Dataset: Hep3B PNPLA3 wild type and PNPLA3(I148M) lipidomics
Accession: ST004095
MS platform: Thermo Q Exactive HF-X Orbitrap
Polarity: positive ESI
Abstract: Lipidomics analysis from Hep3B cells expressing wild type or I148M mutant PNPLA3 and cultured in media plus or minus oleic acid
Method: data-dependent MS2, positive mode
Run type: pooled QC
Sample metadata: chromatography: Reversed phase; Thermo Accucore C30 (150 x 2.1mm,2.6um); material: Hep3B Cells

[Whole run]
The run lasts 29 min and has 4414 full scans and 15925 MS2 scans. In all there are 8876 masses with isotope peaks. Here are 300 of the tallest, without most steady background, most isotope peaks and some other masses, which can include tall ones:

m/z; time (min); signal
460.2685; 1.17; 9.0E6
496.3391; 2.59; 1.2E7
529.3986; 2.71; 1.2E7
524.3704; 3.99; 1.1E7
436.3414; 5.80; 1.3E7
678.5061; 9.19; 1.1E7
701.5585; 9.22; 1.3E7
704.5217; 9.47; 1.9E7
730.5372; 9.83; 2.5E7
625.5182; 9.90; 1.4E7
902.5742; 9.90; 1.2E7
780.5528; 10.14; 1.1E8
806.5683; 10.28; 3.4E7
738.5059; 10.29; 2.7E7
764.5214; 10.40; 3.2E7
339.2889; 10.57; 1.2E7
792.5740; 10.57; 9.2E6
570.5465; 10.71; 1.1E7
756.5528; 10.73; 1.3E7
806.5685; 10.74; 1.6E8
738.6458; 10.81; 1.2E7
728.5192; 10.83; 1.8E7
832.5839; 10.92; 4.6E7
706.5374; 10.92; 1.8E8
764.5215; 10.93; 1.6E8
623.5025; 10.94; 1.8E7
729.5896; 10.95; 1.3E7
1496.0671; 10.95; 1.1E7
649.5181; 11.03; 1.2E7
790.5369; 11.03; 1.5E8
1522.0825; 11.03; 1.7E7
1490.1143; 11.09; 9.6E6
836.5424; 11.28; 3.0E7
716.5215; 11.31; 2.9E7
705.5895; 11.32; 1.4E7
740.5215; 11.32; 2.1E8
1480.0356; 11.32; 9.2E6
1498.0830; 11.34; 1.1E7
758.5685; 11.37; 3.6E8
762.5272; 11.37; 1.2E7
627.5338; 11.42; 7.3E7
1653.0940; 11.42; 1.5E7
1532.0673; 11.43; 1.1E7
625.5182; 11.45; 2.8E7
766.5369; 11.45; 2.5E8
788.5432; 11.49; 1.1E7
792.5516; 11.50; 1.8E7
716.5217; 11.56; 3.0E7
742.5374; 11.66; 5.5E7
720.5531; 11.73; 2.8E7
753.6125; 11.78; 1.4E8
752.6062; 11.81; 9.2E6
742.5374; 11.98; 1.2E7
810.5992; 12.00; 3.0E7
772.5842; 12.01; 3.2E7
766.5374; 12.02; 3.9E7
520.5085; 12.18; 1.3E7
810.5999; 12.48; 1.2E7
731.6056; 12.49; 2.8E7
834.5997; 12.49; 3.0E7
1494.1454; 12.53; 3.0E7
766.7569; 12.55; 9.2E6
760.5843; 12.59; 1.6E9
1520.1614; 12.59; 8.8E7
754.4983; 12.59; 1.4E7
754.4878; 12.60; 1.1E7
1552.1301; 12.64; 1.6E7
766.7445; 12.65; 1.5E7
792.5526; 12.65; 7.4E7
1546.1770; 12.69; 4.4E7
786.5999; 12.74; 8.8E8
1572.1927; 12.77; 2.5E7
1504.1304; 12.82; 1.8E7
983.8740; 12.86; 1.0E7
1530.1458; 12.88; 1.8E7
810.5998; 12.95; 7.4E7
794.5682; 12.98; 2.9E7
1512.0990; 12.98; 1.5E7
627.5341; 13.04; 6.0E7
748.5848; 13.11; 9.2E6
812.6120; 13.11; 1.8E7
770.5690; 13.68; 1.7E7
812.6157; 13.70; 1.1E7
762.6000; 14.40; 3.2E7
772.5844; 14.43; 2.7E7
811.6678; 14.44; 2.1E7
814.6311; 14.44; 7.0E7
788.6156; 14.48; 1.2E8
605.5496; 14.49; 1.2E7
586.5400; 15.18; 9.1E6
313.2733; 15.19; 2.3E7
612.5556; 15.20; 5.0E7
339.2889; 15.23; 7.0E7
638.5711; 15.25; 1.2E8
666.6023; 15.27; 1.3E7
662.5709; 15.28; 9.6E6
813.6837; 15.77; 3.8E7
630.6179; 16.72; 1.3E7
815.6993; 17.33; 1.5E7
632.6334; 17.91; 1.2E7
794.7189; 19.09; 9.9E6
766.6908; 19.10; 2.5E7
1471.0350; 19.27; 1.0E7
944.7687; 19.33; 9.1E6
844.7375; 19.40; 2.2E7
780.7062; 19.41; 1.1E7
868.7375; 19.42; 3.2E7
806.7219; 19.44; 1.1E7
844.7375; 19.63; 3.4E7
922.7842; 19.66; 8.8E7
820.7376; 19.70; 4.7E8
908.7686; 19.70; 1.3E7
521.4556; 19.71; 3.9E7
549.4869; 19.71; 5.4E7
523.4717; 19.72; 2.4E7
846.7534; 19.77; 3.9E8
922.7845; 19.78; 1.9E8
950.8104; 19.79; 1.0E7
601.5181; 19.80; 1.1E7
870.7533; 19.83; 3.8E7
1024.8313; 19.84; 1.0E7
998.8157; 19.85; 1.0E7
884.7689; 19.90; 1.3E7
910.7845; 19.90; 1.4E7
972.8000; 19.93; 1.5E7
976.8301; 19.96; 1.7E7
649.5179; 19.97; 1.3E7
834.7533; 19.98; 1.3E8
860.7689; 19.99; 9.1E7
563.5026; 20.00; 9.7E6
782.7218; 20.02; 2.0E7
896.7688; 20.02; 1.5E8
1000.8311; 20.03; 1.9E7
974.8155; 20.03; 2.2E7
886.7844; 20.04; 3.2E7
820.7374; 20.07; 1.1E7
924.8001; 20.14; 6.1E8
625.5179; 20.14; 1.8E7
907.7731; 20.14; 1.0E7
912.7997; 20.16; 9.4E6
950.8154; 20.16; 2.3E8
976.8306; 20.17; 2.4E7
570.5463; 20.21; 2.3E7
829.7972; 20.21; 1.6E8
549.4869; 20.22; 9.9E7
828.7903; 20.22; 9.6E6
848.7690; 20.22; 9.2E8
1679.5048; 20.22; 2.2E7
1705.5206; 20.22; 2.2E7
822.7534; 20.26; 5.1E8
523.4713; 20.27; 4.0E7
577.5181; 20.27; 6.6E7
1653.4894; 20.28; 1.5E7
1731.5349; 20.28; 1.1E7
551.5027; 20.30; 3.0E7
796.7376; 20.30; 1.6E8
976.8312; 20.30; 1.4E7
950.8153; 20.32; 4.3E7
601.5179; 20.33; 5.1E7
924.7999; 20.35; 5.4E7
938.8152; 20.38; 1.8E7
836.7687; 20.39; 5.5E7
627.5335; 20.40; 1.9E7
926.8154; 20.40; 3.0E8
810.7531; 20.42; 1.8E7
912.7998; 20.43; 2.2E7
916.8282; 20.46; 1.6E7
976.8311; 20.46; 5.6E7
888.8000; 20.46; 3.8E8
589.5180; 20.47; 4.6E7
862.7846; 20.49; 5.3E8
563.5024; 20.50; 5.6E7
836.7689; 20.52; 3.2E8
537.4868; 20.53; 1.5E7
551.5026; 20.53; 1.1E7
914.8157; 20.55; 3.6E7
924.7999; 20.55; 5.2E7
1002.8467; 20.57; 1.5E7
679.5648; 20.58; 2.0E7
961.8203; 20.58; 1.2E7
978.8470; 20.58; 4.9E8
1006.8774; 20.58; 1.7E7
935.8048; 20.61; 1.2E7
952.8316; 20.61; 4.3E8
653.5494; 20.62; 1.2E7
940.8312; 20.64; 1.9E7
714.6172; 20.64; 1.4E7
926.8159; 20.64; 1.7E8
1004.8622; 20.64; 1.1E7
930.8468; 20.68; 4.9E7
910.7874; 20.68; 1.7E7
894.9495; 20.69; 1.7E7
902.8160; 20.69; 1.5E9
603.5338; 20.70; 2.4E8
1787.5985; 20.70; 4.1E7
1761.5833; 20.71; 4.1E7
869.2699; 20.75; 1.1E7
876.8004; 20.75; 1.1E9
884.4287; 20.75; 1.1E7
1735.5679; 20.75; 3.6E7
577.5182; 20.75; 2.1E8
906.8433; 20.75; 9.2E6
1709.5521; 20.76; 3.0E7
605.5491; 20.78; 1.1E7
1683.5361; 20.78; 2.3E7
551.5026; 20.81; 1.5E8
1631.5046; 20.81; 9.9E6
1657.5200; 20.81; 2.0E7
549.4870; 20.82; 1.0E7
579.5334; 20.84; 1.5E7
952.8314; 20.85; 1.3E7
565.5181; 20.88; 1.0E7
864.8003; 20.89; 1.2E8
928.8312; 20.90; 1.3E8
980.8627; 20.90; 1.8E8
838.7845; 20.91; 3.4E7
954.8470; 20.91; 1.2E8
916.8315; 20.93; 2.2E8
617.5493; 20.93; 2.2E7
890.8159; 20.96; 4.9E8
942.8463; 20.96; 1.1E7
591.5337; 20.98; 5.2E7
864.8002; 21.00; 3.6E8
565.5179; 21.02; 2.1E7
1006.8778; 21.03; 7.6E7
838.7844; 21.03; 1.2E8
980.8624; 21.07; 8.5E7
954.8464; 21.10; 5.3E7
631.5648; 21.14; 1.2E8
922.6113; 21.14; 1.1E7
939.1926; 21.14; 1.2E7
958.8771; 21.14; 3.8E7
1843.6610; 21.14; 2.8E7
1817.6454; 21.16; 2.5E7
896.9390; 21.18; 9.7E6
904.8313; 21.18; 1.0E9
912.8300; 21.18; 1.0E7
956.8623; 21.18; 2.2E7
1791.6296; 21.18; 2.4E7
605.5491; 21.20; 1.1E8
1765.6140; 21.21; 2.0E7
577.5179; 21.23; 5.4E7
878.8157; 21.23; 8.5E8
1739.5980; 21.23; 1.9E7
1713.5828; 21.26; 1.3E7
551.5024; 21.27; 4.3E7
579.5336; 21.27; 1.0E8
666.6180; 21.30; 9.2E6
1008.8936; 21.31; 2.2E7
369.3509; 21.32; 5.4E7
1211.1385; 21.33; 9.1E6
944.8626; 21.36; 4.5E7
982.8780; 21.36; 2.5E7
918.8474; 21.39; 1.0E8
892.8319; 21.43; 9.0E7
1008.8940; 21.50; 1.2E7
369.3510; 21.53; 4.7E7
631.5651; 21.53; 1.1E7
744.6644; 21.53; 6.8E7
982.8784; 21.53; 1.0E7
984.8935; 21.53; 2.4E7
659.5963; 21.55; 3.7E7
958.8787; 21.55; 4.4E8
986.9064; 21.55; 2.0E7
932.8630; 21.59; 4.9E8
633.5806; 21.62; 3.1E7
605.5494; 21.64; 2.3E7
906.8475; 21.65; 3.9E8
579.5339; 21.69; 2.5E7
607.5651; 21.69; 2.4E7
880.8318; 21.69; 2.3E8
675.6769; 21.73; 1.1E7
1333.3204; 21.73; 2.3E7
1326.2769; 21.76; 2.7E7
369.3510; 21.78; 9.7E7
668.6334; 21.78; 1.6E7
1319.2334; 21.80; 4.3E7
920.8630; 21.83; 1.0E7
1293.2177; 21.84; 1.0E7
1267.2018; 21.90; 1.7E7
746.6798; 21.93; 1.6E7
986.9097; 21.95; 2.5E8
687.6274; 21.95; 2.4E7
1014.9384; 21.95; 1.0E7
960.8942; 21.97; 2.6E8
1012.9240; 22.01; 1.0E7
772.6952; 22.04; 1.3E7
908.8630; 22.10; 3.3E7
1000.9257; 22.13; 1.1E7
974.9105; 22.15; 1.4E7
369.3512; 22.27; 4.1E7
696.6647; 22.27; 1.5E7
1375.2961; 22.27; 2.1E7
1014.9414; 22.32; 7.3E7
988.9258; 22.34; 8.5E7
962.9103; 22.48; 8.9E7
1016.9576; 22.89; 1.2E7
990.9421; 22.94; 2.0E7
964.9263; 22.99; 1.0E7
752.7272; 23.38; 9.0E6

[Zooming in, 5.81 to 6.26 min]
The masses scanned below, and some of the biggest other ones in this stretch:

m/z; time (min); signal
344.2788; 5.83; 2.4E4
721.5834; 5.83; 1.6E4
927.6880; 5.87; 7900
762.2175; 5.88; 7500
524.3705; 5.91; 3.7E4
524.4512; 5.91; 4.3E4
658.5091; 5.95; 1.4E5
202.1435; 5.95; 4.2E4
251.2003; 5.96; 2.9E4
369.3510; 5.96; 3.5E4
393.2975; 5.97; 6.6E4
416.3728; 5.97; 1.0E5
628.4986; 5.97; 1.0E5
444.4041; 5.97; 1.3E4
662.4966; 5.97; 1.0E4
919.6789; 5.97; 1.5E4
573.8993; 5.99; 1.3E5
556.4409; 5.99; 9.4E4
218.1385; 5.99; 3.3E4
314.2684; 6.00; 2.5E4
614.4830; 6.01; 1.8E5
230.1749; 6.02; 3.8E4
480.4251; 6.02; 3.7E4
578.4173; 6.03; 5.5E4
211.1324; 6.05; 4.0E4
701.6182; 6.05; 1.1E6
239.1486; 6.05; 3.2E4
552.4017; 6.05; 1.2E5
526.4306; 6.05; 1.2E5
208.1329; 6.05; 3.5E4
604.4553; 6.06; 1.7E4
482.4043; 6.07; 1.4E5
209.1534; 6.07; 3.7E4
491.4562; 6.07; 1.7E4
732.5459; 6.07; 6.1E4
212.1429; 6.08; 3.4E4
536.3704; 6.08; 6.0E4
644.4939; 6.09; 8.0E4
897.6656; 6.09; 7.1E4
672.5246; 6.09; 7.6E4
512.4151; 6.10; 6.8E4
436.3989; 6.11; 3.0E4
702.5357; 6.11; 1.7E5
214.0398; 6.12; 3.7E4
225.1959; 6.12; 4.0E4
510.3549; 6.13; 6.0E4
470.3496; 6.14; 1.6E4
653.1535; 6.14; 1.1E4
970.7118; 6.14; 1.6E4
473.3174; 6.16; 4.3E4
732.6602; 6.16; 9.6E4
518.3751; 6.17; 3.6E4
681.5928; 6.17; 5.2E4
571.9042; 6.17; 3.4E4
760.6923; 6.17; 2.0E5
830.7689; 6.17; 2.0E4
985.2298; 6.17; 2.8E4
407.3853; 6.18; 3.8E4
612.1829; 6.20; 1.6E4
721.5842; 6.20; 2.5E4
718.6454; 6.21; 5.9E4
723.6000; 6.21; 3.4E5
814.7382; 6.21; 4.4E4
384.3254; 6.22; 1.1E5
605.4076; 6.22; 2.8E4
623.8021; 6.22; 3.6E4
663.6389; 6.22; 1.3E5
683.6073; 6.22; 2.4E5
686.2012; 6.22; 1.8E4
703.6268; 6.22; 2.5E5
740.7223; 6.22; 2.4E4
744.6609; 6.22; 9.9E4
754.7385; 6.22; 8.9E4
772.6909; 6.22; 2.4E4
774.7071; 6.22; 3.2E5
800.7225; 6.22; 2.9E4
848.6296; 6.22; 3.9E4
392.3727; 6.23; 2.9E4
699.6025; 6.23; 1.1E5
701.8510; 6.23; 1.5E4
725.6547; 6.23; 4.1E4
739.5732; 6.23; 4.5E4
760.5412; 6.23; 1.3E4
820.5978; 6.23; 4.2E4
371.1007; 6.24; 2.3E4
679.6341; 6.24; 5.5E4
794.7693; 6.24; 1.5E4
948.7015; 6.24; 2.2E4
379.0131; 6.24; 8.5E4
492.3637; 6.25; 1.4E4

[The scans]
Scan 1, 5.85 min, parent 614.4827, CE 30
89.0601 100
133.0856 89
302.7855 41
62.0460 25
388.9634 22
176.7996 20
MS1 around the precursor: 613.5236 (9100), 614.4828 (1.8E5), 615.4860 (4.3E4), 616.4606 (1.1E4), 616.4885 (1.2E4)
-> Ion formula probably C31H68NO10+.
Peak assignments:
- 89.0601 C4H9O2+
- 133.0856 C6H13O3+
Ranked candidates for C31H64O10 [M+NH4]+:
- CCCCCCCCCCCCCOCCOCCOCCOCCOCCOCCOCCOCCOCCO: 16%
- not listed: 84%

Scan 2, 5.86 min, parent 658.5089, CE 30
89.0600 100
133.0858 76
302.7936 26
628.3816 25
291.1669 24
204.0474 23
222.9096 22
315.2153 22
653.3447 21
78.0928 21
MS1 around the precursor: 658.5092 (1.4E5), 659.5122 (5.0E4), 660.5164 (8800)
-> Likely formula C33H68O11 ([M+NH4]+, ion C33H72NO11+).

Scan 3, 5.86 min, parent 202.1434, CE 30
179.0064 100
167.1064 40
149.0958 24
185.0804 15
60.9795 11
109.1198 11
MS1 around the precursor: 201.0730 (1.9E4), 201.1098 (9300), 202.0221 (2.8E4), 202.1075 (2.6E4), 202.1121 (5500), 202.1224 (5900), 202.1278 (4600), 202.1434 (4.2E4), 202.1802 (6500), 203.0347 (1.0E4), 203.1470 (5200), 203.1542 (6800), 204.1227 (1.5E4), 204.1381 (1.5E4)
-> Likely formula C10H16O3 ([M+NH4]+, ion C10H20NO3+). The spectrum may be mixed.

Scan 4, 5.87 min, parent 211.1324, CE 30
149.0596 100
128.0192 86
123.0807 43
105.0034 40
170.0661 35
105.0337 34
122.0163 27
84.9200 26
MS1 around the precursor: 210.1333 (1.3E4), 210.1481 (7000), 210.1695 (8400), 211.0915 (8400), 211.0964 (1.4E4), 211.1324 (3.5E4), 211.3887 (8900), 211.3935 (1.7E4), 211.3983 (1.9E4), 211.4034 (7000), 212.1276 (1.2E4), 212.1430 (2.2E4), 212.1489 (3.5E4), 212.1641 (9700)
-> Ion formula probably C12H19O3+. The call may need more than this one scan. Much of the strong signal is not assigned to this ion. The spectrum may be mixed.

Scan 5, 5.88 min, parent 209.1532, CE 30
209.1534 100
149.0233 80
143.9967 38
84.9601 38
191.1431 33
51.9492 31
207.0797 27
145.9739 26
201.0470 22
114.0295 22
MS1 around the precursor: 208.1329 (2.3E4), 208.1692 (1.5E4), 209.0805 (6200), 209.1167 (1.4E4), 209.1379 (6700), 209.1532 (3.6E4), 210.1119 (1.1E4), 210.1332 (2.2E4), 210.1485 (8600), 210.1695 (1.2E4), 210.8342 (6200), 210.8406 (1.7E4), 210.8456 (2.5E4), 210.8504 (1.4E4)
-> Ion formula probably C13H21O2+. Much of the strong signal is not assigned to this ion. The spectrum may be mixed.

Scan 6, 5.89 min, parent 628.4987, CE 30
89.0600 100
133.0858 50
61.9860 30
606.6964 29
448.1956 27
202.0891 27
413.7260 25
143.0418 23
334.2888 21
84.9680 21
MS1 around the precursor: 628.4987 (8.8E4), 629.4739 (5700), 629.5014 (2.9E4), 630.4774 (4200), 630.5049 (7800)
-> Ion formula probably C32H70NO10+.

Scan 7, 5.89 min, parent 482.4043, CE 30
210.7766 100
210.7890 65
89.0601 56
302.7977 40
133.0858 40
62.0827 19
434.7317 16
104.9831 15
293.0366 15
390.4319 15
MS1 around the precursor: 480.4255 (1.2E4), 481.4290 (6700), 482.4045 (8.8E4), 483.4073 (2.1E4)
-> Unknown.

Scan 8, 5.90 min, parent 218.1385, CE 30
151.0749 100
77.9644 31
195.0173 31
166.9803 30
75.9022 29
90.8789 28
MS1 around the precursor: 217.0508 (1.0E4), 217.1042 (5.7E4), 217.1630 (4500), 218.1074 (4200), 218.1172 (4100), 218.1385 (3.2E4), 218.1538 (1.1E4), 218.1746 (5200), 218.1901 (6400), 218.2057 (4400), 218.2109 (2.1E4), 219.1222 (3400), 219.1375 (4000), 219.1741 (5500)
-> Ion formula probably C10H20NO4+. This scan alone may not settle the call. The spectrum may be mixed.

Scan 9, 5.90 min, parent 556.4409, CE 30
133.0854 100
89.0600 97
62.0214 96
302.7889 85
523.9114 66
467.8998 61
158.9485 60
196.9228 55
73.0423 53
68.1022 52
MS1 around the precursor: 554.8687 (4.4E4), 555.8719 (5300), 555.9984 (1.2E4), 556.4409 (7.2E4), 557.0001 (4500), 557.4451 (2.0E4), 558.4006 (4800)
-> Likely formula C28H58O9 ([M+NH4]+, ion C28H62NO9+). Much of the strong signal is not assigned to this ion.

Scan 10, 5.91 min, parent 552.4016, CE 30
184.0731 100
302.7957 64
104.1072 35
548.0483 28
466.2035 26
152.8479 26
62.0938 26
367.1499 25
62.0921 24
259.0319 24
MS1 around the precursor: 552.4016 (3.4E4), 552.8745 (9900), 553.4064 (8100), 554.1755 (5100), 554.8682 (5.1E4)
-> Level 3: LPC 20:0 | C28H58NO7P | [M+H]+.
Peak assignments:
- 104.1072 C5H14NO+
- 184.0731 C5H15NO4P+

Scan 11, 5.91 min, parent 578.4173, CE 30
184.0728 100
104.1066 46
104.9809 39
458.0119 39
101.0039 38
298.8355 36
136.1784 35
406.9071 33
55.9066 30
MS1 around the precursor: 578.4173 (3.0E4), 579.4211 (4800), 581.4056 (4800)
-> Fragments are those of a lysophosphatidylcholine. Mass fits LPC 22:1, C30H60NO7P, as [M+H]+.
Peak assignments:
- 104.1066 C5H14NO+
- 184.0728 C5H15NO4P+

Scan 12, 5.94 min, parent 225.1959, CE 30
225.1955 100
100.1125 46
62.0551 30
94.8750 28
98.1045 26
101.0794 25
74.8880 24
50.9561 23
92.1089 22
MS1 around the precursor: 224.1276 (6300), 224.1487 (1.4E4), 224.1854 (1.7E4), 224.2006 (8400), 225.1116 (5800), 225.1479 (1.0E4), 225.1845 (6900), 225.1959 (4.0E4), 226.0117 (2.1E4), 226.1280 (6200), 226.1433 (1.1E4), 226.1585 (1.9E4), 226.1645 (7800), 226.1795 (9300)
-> [M+H]+ of C13H24N2O; best candidate, uncertain: Dicyclohexylurea, O=C(NC1CCCCC1)NC1CCCCC1. Much of the strong signal is not assigned to this ion.

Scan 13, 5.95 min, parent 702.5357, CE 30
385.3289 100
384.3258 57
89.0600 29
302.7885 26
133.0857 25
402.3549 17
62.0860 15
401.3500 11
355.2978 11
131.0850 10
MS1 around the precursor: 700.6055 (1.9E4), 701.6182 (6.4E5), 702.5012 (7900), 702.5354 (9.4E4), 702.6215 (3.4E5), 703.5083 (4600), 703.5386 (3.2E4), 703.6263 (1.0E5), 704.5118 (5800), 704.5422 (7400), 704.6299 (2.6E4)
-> Unassigned. The spectrum may be mixed.

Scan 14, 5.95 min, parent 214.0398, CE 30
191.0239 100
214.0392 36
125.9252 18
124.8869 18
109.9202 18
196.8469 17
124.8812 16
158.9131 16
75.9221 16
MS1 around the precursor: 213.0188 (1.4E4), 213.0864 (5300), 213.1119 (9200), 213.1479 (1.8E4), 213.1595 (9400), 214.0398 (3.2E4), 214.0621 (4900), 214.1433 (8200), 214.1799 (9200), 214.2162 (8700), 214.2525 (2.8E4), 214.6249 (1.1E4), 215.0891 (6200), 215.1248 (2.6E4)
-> Reads as inorganic or metal-containing ion. The spectrum may be mixed.

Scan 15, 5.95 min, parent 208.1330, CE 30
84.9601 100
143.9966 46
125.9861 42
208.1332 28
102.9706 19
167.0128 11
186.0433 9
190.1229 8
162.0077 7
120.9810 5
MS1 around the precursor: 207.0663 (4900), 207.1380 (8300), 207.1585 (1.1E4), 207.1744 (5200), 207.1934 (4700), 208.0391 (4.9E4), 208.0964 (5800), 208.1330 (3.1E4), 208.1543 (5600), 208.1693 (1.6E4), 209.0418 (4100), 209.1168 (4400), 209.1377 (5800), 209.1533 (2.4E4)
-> Ion formula probably C12H18NO2+. The call may need more than this one scan. Much of the strong signal is not assigned to this ion. The spectrum may be mixed.

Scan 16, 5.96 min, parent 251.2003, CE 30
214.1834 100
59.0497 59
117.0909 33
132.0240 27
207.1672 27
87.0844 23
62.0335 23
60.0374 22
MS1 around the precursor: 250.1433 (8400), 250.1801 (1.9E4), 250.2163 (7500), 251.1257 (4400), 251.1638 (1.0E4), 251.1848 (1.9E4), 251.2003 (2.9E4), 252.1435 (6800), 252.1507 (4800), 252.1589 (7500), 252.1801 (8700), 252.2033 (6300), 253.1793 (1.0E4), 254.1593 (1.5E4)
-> No confident match or formula. The spectrum may be mixed.

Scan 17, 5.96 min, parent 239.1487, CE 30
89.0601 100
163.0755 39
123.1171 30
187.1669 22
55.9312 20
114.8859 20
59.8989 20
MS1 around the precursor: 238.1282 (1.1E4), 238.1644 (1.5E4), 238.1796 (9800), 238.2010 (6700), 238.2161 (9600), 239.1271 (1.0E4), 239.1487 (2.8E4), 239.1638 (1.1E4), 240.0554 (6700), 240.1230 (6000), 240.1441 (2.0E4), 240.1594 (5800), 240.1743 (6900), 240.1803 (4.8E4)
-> Unassigned.

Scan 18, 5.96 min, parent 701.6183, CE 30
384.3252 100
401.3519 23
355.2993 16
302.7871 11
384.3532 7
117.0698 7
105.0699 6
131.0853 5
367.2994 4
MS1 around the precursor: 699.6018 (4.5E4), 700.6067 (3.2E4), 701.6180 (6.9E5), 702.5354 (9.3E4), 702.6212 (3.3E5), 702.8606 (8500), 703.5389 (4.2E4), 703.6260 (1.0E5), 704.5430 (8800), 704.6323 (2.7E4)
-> Ion formula probably C44H81N2O4+.
Peak assignments:
- 105.0699 C8H9+
- 117.0698 C9H9+
- 131.0853 C10H11+
- 355.2993 C25H39O+
- 367.2994 C26H39O+
Ranked candidates for C44H80N2O4 [M+H]+:
- CCCCCCC(O)CCCCCCCCCCC(=O)NCc1cccc(CNC(=O)CCCCCCCCCCC(O)CCCCCC)c1: 32%
- not listed: 68%

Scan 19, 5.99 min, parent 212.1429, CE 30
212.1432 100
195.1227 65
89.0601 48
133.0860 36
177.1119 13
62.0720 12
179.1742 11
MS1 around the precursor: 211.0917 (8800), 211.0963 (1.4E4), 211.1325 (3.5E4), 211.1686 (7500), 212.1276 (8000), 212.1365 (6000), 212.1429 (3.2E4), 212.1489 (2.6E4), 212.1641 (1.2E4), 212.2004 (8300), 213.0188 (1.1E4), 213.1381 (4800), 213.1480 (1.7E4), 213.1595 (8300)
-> Unknown. The spectrum may be mixed.

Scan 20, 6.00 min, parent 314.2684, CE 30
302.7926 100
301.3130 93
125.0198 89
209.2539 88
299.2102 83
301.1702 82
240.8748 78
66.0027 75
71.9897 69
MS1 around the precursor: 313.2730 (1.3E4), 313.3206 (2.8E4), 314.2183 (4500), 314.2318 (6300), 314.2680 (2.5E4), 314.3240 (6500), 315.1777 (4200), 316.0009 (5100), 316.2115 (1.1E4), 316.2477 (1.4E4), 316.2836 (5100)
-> Ion formula probably C18H36NO3+. Much of the strong signal is not assigned to this ion.

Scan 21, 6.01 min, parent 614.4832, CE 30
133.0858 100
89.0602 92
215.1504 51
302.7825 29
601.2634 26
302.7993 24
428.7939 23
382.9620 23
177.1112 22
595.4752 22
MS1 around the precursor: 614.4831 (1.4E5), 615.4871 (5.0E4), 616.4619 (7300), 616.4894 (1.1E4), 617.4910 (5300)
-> Likely formula C31H64O10 ([M+NH4]+, ion C31H68NO10+).

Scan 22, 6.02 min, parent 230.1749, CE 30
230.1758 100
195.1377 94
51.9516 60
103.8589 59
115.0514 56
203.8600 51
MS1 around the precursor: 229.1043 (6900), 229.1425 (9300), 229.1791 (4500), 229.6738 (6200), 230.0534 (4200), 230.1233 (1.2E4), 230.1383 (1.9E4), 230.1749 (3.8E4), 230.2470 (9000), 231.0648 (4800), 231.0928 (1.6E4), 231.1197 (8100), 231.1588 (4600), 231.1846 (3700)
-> Ion formula probably C12H24NO3+. The spectrum may be mixed.

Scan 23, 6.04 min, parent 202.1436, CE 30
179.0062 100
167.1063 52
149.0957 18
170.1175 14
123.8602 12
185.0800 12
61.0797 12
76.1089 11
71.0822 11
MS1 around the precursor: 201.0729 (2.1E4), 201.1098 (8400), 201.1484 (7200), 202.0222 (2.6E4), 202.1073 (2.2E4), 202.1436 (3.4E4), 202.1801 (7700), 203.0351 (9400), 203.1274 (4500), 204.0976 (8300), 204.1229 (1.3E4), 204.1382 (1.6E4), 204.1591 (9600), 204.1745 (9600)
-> Likely formula C10H16O3 ([M+NH4]+, ion C10H20NO3+). The spectrum may be mixed.

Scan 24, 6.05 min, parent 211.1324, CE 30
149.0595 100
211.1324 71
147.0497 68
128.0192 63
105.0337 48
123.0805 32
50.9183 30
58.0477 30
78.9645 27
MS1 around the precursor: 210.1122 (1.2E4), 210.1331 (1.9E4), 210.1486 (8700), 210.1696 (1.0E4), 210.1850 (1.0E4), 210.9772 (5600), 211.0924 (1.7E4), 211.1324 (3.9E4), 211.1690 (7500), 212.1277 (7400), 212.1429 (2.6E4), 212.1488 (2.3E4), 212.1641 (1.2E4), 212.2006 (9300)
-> Ion formula probably C12H19O3+.

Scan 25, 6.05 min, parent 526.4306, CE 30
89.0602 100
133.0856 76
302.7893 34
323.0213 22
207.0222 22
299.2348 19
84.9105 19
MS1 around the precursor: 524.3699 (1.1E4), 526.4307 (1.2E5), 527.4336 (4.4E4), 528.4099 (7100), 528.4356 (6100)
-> Ion formula probably C27H60NO8+.

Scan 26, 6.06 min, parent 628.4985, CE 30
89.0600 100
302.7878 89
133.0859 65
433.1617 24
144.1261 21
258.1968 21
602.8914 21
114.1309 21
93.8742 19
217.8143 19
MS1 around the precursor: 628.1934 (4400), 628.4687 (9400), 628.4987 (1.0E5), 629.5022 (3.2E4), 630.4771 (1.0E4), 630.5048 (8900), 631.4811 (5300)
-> Likely formula C32H66O10 ([M+NH4]+, ion C32H70NO10+). Much of the strong signal is not assigned to this ion.

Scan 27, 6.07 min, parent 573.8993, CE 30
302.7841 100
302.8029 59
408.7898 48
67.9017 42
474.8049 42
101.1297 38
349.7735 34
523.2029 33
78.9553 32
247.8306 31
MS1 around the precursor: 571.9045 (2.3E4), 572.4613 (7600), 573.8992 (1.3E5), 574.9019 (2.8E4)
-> Reads as inorganic or metal-containing ion.

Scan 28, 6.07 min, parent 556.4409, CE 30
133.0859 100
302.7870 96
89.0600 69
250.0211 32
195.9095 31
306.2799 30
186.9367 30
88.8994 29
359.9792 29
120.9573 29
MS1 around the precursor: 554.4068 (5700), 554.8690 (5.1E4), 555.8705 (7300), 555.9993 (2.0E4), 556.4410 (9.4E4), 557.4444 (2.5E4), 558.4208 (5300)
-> Tentatively Octaethylene glycol monododecyl ether, CCCCCCCCCCCCOCCOCCOCCOCCOCCOCCOCCOCCO or a related isomer (C28H58O9, [M+NH4]+). Much of the strong signal is not assigned to this ion.

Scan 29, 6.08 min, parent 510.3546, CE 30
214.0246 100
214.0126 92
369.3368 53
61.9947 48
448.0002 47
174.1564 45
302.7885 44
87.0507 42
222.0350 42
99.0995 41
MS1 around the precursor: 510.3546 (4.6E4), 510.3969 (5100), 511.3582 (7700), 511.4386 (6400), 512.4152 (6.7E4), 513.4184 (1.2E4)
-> Level 3: LPE 20:0 | C25H52NO7P | [M+H]+. Branching and the place of the chain on the backbone are not determined.
Peak assignments:
- 369.3368 C23H45O3+

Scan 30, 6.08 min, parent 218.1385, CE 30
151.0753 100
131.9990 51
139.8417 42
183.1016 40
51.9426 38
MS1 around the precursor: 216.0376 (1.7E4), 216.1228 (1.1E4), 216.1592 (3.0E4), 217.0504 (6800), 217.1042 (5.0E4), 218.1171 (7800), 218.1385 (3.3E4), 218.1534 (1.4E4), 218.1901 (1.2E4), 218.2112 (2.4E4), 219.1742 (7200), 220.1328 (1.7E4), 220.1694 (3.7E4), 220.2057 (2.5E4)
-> Ion formula probably C10H20NO4+. The spectrum may be mixed.
Peak assignments:
- 151.0753 C9H11O2+
- 183.1016 C10H15O3+ (loss of H2O + NH3)

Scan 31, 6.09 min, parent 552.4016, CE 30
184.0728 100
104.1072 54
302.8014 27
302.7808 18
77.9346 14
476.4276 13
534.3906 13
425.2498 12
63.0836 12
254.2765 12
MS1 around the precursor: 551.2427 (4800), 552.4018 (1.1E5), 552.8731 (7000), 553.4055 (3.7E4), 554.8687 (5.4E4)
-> [M+H]+ of LPC 20:0, C28H58NO7P (rule-based lipid annotation).
Peak assignments:
- 104.1072 C5H14NO+
- 184.0728 C5H15NO4P+

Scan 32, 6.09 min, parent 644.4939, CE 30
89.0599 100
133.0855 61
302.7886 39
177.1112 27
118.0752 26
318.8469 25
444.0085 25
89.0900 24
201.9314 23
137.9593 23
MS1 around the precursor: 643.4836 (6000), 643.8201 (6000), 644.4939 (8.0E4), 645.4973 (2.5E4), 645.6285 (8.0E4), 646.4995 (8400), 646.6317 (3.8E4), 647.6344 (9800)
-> Likely formula C32H66O11 ([M+NH4]+, ion C32H70NO11+).

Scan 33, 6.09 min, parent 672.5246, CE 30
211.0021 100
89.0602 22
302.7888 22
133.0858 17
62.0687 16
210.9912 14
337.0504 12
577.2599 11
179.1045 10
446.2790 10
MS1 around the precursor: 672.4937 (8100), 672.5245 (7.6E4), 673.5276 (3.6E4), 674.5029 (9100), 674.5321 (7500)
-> Unassigned.

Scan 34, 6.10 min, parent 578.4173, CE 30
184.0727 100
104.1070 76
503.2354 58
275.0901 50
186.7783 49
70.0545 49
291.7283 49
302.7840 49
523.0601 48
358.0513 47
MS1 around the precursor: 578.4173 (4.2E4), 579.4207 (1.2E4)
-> Ion formula probably C30H61NO7P+. This scan alone may not settle the call. Much of the strong signal is not assigned to this ion.

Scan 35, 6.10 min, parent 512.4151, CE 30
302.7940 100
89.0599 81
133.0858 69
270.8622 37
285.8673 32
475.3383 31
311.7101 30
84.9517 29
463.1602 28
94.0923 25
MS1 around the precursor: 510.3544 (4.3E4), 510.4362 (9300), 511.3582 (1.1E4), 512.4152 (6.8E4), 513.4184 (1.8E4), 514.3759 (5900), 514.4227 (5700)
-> Ion formula probably C26H58NO8+. Much of the strong signal is not assigned to this ion.

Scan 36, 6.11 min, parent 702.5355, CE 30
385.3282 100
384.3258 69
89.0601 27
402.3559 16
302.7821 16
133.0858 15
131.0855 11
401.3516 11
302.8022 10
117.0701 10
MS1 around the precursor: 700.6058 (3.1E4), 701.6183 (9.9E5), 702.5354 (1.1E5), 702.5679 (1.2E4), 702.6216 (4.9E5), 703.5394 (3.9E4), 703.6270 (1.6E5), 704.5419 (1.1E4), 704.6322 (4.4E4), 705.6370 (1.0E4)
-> Ion formula probably C35H76NO12+. The call may need more than this one scan. The spectrum may be mixed.

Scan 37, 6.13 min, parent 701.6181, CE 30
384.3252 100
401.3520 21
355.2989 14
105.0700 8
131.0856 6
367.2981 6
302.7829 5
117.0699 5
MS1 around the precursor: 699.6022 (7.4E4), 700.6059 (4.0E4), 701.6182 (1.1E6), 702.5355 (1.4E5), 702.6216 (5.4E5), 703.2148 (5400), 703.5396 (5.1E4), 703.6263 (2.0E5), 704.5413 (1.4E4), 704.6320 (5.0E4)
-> Ion formula probably C44H81N2O4+. Class: Fatty Acyls.
Peak assignments:
- 105.0700 C8H9+
- 117.0699 C9H9+
- 131.0856 C10H11+
Ranked candidates for C44H80N2O4 [M+H]+:
- CCCCCCC(O)CCCCCCCCCCC(=O)NCc1cccc(CNC(=O)CCCCCCCCCCC(O)CCCCCC)c1: 32%
- not listed: 68%

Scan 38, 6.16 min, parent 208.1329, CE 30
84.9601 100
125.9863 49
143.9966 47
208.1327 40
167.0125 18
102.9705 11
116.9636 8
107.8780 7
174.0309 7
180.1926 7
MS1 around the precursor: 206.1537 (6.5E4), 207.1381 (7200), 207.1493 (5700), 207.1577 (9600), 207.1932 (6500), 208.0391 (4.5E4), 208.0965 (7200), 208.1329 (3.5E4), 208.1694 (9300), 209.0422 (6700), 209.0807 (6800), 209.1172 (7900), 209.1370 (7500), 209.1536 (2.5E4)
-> Ion formula probably C12H18NO2+. The call may need more than this one scan. Much of the strong signal is not assigned to this ion. The spectrum may be mixed.

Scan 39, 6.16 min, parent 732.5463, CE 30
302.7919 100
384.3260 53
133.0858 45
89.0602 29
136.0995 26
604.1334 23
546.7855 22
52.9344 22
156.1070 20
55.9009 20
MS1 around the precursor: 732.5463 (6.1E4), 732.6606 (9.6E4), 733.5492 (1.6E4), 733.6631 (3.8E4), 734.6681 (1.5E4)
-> Ion formula probably C36H78NO13+. Much of the strong signal is not assigned to this ion. The spectrum may be mixed.

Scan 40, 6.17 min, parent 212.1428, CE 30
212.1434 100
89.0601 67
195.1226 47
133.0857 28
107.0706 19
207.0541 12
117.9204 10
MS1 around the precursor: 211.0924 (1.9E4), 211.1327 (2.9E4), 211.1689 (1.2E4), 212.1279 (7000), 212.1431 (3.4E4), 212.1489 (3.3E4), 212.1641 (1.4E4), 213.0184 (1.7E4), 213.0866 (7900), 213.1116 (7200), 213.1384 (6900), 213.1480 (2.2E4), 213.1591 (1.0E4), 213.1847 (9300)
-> Unassigned. The spectrum may be mixed.

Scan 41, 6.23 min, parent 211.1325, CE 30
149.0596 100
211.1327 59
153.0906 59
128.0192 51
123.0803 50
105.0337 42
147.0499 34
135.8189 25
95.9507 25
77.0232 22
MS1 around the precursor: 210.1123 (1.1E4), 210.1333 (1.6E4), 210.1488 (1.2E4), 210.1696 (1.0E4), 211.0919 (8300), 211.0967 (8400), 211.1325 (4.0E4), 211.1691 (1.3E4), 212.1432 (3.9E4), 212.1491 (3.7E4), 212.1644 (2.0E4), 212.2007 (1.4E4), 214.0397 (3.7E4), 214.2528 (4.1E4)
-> Ion formula probably C12H19O3+.
Peak assignments:
- 77.0232 C2H5O3+
- 105.0337 C7H5O+
- 123.0803 C8H11O+ (loss of C4H8O2)
- 149.0596 C9H9O2+
- 153.0906 C9H13O2+ (loss of C3H6O)
- 211.1327 C12H19O3+ (precursor)

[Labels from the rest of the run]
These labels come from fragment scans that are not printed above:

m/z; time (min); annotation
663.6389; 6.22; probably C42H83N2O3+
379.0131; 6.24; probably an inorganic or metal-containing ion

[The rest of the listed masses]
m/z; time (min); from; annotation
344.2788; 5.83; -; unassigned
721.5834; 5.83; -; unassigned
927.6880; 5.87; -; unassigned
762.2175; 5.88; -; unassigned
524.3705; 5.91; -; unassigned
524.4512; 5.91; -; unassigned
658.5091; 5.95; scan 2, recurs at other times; probably C33H68O11 [M+NH4]+ (perhaps background, or a peak's tail)
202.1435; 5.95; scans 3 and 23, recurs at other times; probably C10H16O3 [M+NH4]+ (the spectrum may be mixed) (perhaps background, or a peak's tail)
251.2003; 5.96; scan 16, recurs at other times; unassigned (perhaps background, or a peak's tail)
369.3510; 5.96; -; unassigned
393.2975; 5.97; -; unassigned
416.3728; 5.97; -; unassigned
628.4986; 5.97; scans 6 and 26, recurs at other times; probably C32H66O10 [M+NH4]+ (the spectrum may be mixed) (perhaps background, or a peak's tail)
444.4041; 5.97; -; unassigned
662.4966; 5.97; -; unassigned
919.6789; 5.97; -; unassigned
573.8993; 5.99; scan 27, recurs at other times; probably an inorganic or metal-containing ion (perhaps background, or a peak's tail)
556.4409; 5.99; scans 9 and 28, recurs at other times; tentatively Octaethylene glycol monododecyl ether or an isomer, C28H58O9 [M+NH4]+ (the spectrum may be mixed), usually a lab contaminant (perhaps background, or a peak's tail)
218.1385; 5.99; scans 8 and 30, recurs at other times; tentatively C10H20NO4+ (the spectrum may be mixed) (perhaps background, or a peak's tail)
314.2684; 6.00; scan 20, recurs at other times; tentatively C18H36NO3+ (the spectrum may be mixed) (perhaps background, or a peak's tail)
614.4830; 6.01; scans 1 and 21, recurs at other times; probably C31H64O10 [M+NH4]+ (perhaps background, or a peak's tail)
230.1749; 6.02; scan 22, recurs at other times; tentatively C12H24NO3+ (the spectrum may be mixed) (perhaps background, or a peak's tail)
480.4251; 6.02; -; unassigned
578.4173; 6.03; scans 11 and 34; LPC 22:1, C30H60NO7P [M+H]+
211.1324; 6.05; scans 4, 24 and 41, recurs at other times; tentatively C12H19O3+ (the spectrum may be mixed) (perhaps background, or a peak's tail)
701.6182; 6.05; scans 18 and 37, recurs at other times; tentatively C44H81N2O4+ (perhaps background, or a peak's tail)
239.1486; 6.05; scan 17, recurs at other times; unassigned (perhaps background, or a peak's tail)
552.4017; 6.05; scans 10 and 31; LPC 20:0, C28H58NO7P [M+H]+
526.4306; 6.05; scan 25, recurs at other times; tentatively C27H60NO8+ (perhaps background, or a peak's tail)
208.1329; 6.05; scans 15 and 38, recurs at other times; tentatively C12H18NO2+ (the spectrum may be mixed) (perhaps background, or a peak's tail)
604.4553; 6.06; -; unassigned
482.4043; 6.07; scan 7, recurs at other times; unassigned (perhaps background, or a peak's tail)
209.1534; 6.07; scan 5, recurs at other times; tentatively C13H21O2+ (the spectrum may be mixed) (perhaps background, or a peak's tail)
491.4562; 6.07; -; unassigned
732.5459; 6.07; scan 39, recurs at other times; tentatively C36H78NO13+ (the spectrum may be mixed) (perhaps background, or a peak's tail)
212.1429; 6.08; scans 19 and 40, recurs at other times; unassigned (perhaps background, or a peak's tail)
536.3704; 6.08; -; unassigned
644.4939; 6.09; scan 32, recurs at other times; probably C32H66O11 [M+NH4]+ (perhaps background, or a peak's tail)
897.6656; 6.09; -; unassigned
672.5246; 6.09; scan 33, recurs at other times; unassigned (perhaps background, or a peak's tail)
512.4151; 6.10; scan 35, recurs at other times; tentatively C26H58NO8+ (the spectrum may be mixed) (perhaps background, or a peak's tail)
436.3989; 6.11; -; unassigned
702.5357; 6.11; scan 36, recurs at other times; tentatively C35H76NO12+ (the spectrum may be mixed) (perhaps background, or a peak's tail)
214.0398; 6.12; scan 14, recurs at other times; probably an inorganic or metal-containing ion (perhaps background, or a peak's tail)
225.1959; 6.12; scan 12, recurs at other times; tentatively Dicyclohexylurea, C13H24N2O [M+H]+ (the spectrum may be mixed), usually a lab contaminant (perhaps background, or a peak's tail)
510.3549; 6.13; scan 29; LPE 20:0, C25H52NO7P [M+H]+
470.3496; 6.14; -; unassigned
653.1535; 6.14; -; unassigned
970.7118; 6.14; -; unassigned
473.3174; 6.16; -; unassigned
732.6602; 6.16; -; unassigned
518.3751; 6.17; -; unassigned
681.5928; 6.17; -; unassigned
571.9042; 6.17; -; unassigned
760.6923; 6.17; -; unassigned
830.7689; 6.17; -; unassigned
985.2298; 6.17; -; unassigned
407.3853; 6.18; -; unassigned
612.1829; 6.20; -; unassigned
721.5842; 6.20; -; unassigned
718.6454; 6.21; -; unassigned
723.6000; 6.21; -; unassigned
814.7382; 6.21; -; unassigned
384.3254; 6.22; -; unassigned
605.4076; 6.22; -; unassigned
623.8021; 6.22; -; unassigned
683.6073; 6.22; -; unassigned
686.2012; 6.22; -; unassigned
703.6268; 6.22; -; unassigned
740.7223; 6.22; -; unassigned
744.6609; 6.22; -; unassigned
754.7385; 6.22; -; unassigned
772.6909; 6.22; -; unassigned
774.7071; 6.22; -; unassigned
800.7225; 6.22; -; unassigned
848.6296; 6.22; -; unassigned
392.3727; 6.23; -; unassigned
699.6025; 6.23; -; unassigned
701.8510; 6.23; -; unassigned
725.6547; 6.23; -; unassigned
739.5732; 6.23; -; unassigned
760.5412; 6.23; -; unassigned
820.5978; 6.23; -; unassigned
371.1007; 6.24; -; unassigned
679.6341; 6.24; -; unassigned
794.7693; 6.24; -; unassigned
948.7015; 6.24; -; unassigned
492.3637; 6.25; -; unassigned